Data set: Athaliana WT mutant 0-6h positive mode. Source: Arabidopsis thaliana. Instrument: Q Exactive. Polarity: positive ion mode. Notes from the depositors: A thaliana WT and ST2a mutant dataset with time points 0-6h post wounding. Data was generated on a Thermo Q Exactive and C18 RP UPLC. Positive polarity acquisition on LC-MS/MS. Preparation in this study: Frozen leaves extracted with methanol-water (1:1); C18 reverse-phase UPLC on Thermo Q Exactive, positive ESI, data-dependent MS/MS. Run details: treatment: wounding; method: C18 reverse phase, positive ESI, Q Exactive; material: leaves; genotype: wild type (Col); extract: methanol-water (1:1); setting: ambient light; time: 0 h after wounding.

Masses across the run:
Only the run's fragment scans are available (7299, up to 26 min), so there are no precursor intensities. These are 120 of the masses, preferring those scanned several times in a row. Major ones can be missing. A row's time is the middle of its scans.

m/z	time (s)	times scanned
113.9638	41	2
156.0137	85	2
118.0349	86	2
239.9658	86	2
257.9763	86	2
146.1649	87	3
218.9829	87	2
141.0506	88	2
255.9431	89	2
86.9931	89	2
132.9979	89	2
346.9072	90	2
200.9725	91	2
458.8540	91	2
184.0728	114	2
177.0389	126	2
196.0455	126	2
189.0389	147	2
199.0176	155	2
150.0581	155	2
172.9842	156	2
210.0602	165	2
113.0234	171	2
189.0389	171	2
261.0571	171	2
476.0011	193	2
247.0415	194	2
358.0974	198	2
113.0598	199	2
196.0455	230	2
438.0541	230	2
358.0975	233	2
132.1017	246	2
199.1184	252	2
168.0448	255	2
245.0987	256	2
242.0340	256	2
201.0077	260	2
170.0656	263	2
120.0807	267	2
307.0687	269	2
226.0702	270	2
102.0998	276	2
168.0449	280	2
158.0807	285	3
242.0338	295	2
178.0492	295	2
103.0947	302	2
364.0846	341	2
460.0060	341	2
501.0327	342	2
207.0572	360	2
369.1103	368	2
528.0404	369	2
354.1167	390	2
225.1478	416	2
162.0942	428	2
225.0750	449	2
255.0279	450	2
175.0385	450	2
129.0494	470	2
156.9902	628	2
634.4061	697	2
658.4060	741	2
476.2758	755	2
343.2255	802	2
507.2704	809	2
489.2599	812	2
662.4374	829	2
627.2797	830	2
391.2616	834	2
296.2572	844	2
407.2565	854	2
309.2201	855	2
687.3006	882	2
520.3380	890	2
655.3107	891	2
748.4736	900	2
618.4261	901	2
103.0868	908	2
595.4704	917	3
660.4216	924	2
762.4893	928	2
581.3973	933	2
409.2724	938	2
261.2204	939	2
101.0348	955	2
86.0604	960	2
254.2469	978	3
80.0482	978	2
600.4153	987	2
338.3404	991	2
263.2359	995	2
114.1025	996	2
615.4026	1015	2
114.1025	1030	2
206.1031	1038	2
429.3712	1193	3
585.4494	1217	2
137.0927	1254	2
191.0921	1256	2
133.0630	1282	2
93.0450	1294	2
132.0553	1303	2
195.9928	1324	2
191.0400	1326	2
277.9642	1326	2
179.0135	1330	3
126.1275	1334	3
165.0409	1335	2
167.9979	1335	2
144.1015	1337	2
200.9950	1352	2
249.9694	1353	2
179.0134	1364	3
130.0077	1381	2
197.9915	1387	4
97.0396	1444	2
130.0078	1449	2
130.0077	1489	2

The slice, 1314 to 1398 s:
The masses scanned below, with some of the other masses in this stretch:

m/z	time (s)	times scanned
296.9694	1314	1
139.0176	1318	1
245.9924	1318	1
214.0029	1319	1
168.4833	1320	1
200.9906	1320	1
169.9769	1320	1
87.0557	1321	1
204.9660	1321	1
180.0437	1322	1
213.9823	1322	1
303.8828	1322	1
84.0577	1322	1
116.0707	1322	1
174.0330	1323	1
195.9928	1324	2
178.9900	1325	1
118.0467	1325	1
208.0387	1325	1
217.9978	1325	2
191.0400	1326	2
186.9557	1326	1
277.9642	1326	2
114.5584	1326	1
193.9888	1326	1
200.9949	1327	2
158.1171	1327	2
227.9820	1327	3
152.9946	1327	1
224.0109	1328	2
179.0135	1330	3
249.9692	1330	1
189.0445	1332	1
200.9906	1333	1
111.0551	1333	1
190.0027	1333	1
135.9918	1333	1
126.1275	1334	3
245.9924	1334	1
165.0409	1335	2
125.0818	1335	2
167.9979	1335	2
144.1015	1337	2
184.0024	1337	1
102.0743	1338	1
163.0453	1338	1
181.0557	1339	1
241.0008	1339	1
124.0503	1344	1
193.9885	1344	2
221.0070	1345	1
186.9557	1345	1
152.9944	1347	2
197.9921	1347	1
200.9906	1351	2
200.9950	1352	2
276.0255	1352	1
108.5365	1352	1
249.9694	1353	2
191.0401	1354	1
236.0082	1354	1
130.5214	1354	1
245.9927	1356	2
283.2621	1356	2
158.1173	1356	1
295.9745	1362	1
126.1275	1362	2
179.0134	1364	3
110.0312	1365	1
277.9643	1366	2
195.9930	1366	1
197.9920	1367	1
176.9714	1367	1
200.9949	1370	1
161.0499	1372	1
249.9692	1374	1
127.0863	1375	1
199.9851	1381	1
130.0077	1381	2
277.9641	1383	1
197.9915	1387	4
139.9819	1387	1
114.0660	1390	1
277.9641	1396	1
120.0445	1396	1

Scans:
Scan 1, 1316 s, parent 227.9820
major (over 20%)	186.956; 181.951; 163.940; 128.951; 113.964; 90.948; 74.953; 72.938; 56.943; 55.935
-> Likely inorganic or metal-containing ion.

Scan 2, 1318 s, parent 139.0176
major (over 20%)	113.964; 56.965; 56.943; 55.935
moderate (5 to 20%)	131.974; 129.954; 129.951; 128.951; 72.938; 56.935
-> Likely inorganic or metal-containing ion.

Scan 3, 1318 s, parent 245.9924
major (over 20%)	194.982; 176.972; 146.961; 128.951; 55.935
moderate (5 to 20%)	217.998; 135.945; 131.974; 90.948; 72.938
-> Likely inorganic or metal-containing ion.

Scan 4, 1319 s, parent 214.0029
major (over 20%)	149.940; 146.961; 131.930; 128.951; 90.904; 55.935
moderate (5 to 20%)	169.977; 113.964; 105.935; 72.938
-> Likely inorganic or metal-containing ion.

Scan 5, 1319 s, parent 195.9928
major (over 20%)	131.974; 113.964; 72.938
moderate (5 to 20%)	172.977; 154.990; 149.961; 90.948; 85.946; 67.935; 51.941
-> Likely inorganic or metal-containing ion.

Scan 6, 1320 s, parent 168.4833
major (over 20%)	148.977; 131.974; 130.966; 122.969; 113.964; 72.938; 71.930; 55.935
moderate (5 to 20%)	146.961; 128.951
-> Likely inorganic or metal-containing ion.

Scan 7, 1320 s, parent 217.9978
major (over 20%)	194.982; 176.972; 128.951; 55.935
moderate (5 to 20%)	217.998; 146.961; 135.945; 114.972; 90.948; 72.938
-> Likely inorganic or metal-containing ion.

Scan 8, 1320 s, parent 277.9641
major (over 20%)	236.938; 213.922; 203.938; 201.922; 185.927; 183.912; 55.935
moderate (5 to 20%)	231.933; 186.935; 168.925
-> Likely inorganic or metal-containing ion.

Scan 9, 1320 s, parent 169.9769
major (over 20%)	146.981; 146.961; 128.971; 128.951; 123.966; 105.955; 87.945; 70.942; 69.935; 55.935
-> Likely inorganic or metal-containing ion.

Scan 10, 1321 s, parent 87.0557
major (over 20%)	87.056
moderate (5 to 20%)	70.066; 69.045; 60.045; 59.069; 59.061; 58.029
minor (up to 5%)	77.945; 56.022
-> Ion C3H7N2O+, likely [M+H]+ of C3H6N2O; structure open.
Peak formulas, by exact mass: 87.056 C3H7N2O+ precursor | 69.045 C3H5N2+ (loss of H2O) | 60.045 C2H6NO+ (loss of HCN) | 59.061 C2H7N2+ (loss of CO) | 58.029 C2H4NO+ (loss of CH3N)

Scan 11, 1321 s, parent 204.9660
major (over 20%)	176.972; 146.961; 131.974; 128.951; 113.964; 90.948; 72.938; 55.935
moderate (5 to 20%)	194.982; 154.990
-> Likely inorganic or metal-containing ion.

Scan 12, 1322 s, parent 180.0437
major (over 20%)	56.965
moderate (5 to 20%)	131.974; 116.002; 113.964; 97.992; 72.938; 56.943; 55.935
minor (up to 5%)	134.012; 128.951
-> Probably not a sample metabolite as such: calcium adduct ion, CaC6H10N3O+.

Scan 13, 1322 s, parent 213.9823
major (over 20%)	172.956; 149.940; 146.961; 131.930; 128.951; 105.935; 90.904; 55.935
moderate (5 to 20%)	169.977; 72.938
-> Likely inorganic or metal-containing ion.

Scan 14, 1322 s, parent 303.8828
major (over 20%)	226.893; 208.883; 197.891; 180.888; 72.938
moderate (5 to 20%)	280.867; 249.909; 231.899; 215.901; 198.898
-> Likely inorganic or metal-containing ion.

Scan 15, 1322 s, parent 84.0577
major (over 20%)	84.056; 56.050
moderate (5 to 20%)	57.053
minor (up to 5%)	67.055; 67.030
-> Ion C3H6N3+, likely [M+H]+ of C3H5N3; structure open.

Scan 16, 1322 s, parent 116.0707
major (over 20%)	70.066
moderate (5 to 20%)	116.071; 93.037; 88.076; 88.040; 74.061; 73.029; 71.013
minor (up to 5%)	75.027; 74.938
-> Ion C5H10NO2+, likely [M+H]+ of C5H9NO2; structure open. Likely class: Carboxylic acids and derivatives.
Peak formulas, by exact mass: 116.071 C5H10NO2+ precursor | 88.076 C4H10NO+ (loss of CO) | 88.040 C3H6NO2+ (loss of C2H4) | 74.061 C3H8NO+ (loss of C2H2O) | 73.029 C3H5O2+ (loss of C2H5N) | 71.013 C3H3O2+ (loss of C2H7N) | 70.066 C4H8N+ (loss of CH2O2)
Structure candidates for C5H9NO2 [M+H]+, most likely first: Proline, O=C(O)C1CCCN1, p=39% | none of these, p=61%

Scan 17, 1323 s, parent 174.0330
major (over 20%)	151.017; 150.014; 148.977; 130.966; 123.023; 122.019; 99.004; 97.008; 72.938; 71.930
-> Probably not a sample metabolite as such: iron adduct ion, FeC6H14O2+.

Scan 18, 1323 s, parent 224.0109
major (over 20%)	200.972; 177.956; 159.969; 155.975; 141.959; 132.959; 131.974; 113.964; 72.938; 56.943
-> Likely inorganic or metal-containing ion.

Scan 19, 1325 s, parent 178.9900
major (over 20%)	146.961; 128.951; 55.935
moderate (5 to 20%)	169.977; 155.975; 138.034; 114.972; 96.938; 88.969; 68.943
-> Likely inorganic or metal-containing ion.

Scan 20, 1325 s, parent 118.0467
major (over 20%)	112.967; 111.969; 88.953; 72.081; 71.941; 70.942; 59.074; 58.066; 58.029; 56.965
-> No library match. No confident formula.

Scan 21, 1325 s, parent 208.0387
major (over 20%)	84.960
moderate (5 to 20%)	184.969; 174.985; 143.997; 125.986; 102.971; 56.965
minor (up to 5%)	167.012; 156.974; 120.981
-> Likely inorganic or metal-containing ion.

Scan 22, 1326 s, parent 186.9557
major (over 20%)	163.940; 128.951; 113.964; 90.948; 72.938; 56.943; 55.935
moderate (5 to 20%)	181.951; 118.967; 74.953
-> Likely inorganic or metal-containing ion.

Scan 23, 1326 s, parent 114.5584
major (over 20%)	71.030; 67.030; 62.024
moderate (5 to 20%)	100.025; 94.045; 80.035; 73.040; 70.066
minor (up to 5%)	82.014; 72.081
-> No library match. No confident formula.

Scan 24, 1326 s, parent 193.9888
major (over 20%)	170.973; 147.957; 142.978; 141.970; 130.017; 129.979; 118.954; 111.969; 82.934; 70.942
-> Likely inorganic or metal-containing ion.

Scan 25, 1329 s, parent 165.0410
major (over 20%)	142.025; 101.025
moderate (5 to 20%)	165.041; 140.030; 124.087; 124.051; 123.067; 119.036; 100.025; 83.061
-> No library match. No confident formula. Neutral losses: CH2O2 to 119.036, CH2O2 + H2O to 101.025. By mass alone: 119.036 C5H3N4+, 83.061 C4H7N2+.

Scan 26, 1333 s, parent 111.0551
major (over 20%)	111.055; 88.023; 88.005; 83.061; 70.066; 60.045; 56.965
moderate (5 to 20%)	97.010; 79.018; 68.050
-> Ion formula C5H7N2O+; adduct and structure open. Another ion of the same compound would help confirm this. Much of the strong signal is not assigned to this ion.

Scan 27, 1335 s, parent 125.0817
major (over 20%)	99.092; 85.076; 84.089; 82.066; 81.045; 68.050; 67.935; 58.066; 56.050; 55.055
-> Tentative composition C5H9N4+. Much of the strong signal is not assigned to this ion.

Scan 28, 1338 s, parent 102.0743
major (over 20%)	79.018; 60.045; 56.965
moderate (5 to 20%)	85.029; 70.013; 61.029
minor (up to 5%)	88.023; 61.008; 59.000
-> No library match. No confident formula.

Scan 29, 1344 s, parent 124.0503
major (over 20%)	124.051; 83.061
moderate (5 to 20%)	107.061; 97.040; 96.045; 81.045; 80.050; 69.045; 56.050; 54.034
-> Ion formula C5H6N3O+; adduct and structure open. A better scan would help confirm this.

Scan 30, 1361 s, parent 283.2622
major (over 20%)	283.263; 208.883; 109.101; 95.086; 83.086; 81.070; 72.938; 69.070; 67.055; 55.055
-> Ion C18H35O2+, likely [M+H]+ of C18H34O2; structure open.
Peak formulas, by exact mass: 283.263 C18H35O2+ precursor | 109.101 C8H13+ | 95.086 C7H11+ | 83.086 C6H11+ | 81.070 C6H9+ | 69.070 C5H9+ | 67.055 C5H7+ | 55.055 C4H7+

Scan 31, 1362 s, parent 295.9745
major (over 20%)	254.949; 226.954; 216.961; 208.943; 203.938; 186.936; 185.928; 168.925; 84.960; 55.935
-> Likely inorganic or metal-containing ion.

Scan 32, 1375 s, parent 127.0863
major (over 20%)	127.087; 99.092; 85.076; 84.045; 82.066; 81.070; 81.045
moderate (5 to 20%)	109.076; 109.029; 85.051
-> Ion C6H11N2O+, likely [M+H]+ of C6H10N2O; structure open.
Peak formulas, by exact mass: 127.087 C6H11N2O+ precursor | 109.076 C6H9N2+ (loss of H2O) | 99.092 C5H11N2+ (loss of CO) | 85.076 C4H9N2+ (loss of C2H2O) | 84.045 C4H6NO+ (loss of C2H5N) | 82.066 C5H8N+ (loss of CH3NO) | 81.045 C4H5N2+ (loss of C2H6O)

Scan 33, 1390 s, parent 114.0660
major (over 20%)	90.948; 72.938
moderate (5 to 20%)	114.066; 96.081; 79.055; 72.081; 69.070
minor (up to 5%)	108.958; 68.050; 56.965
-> Tentative composition C4H8N3O+. Much of the strong signal is not assigned to this ion.

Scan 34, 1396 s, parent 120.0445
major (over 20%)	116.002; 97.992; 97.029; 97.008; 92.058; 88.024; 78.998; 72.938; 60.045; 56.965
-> Tentative composition C7H6NO+. The call may need more than this one scan. Much of the strong signal is not assigned to this ion.

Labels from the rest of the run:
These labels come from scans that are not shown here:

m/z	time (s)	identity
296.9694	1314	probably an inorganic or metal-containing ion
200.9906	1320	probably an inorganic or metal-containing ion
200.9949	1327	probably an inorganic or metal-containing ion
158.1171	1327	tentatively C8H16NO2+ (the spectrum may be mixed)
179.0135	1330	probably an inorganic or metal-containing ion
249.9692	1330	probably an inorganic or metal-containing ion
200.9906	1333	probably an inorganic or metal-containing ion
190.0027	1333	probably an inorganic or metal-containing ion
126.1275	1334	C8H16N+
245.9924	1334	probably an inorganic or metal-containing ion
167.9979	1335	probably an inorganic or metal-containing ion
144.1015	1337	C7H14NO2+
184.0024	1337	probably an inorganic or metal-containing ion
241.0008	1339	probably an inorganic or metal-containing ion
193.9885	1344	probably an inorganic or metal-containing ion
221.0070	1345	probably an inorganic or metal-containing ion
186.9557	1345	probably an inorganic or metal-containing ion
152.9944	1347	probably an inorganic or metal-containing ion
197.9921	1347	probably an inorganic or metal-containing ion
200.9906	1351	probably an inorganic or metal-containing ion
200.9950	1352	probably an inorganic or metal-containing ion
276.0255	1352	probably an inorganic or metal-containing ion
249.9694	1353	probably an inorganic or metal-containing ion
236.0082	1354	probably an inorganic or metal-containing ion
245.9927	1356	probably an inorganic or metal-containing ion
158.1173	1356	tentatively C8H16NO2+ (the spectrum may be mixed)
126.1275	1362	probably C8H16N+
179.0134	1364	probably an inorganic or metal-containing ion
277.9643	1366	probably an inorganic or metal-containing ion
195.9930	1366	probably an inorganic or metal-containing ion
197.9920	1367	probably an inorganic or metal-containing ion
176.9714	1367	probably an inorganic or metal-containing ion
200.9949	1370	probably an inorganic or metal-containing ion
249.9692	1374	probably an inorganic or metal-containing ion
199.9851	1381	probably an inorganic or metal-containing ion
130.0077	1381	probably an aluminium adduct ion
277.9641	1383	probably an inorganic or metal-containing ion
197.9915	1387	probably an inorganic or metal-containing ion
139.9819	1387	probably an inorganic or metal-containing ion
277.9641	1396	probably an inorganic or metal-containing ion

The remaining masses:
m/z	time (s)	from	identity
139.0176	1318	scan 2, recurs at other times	probably an inorganic or metal-containing ion (perhaps background, or a peak's tail)
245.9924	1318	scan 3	probably an inorganic or metal-containing ion
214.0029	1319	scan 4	probably an inorganic or metal-containing ion
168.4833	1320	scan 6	probably an inorganic or metal-containing ion
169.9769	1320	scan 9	probably an inorganic or metal-containing ion
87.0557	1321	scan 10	probably C3H6N2O [M+H]+
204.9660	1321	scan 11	probably an inorganic or metal-containing ion
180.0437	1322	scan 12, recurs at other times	probably a calcium adduct ion (perhaps background, or a peak's tail)
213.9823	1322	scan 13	probably an inorganic or metal-containing ion
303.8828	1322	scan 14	probably an inorganic or metal-containing ion
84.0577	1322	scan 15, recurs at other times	probably C3H5N3 [M+H]+ (perhaps background, or a peak's tail)
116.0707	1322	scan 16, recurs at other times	probably C5H9NO2 [M+H]+ (perhaps background, or a peak's tail)
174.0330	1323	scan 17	probably an iron adduct ion
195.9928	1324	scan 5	probably an inorganic or metal-containing ion
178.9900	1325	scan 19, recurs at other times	probably an inorganic or metal-containing ion (perhaps background, or a peak's tail)
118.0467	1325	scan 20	no label
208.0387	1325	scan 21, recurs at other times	probably an inorganic or metal-containing ion (perhaps background, or a peak's tail)
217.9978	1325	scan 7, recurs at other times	probably an inorganic or metal-containing ion (perhaps background, or a peak's tail)
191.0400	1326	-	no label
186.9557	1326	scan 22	probably an inorganic or metal-containing ion
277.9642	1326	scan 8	probably an inorganic or metal-containing ion
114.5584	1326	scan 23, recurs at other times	no label (perhaps background, or a peak's tail)
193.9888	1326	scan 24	probably an inorganic or metal-containing ion
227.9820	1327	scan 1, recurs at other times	probably an inorganic or metal-containing ion (perhaps background, or a peak's tail)
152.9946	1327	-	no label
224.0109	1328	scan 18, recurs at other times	probably an inorganic or metal-containing ion (perhaps background, or a peak's tail)
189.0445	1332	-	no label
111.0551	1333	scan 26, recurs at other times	probably C5H7N2O+ (the spectrum may be mixed) (perhaps background, or a peak's tail)
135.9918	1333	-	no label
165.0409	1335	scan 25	no label
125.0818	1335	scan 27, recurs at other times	tentatively C5H9N4+ (the spectrum may be mixed) (perhaps background, or a peak's tail)
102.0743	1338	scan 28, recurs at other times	no label (perhaps background, or a peak's tail)
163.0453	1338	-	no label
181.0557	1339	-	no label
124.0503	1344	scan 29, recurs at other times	probably C5H6N3O+ (perhaps background, or a peak's tail)
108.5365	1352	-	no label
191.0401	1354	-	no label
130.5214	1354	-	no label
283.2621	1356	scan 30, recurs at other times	probably C18H34O2 [M+H]+ (perhaps background, or a peak's tail)
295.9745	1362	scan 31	probably an inorganic or metal-containing ion
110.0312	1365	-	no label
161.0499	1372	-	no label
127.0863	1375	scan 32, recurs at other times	probably C6H10N2O [M+H]+ (perhaps background, or a peak's tail)
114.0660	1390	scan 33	tentatively C4H8N3O+ (the spectrum may be mixed)
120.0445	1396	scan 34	tentatively C7H6NO+ (the spectrum may be mixed)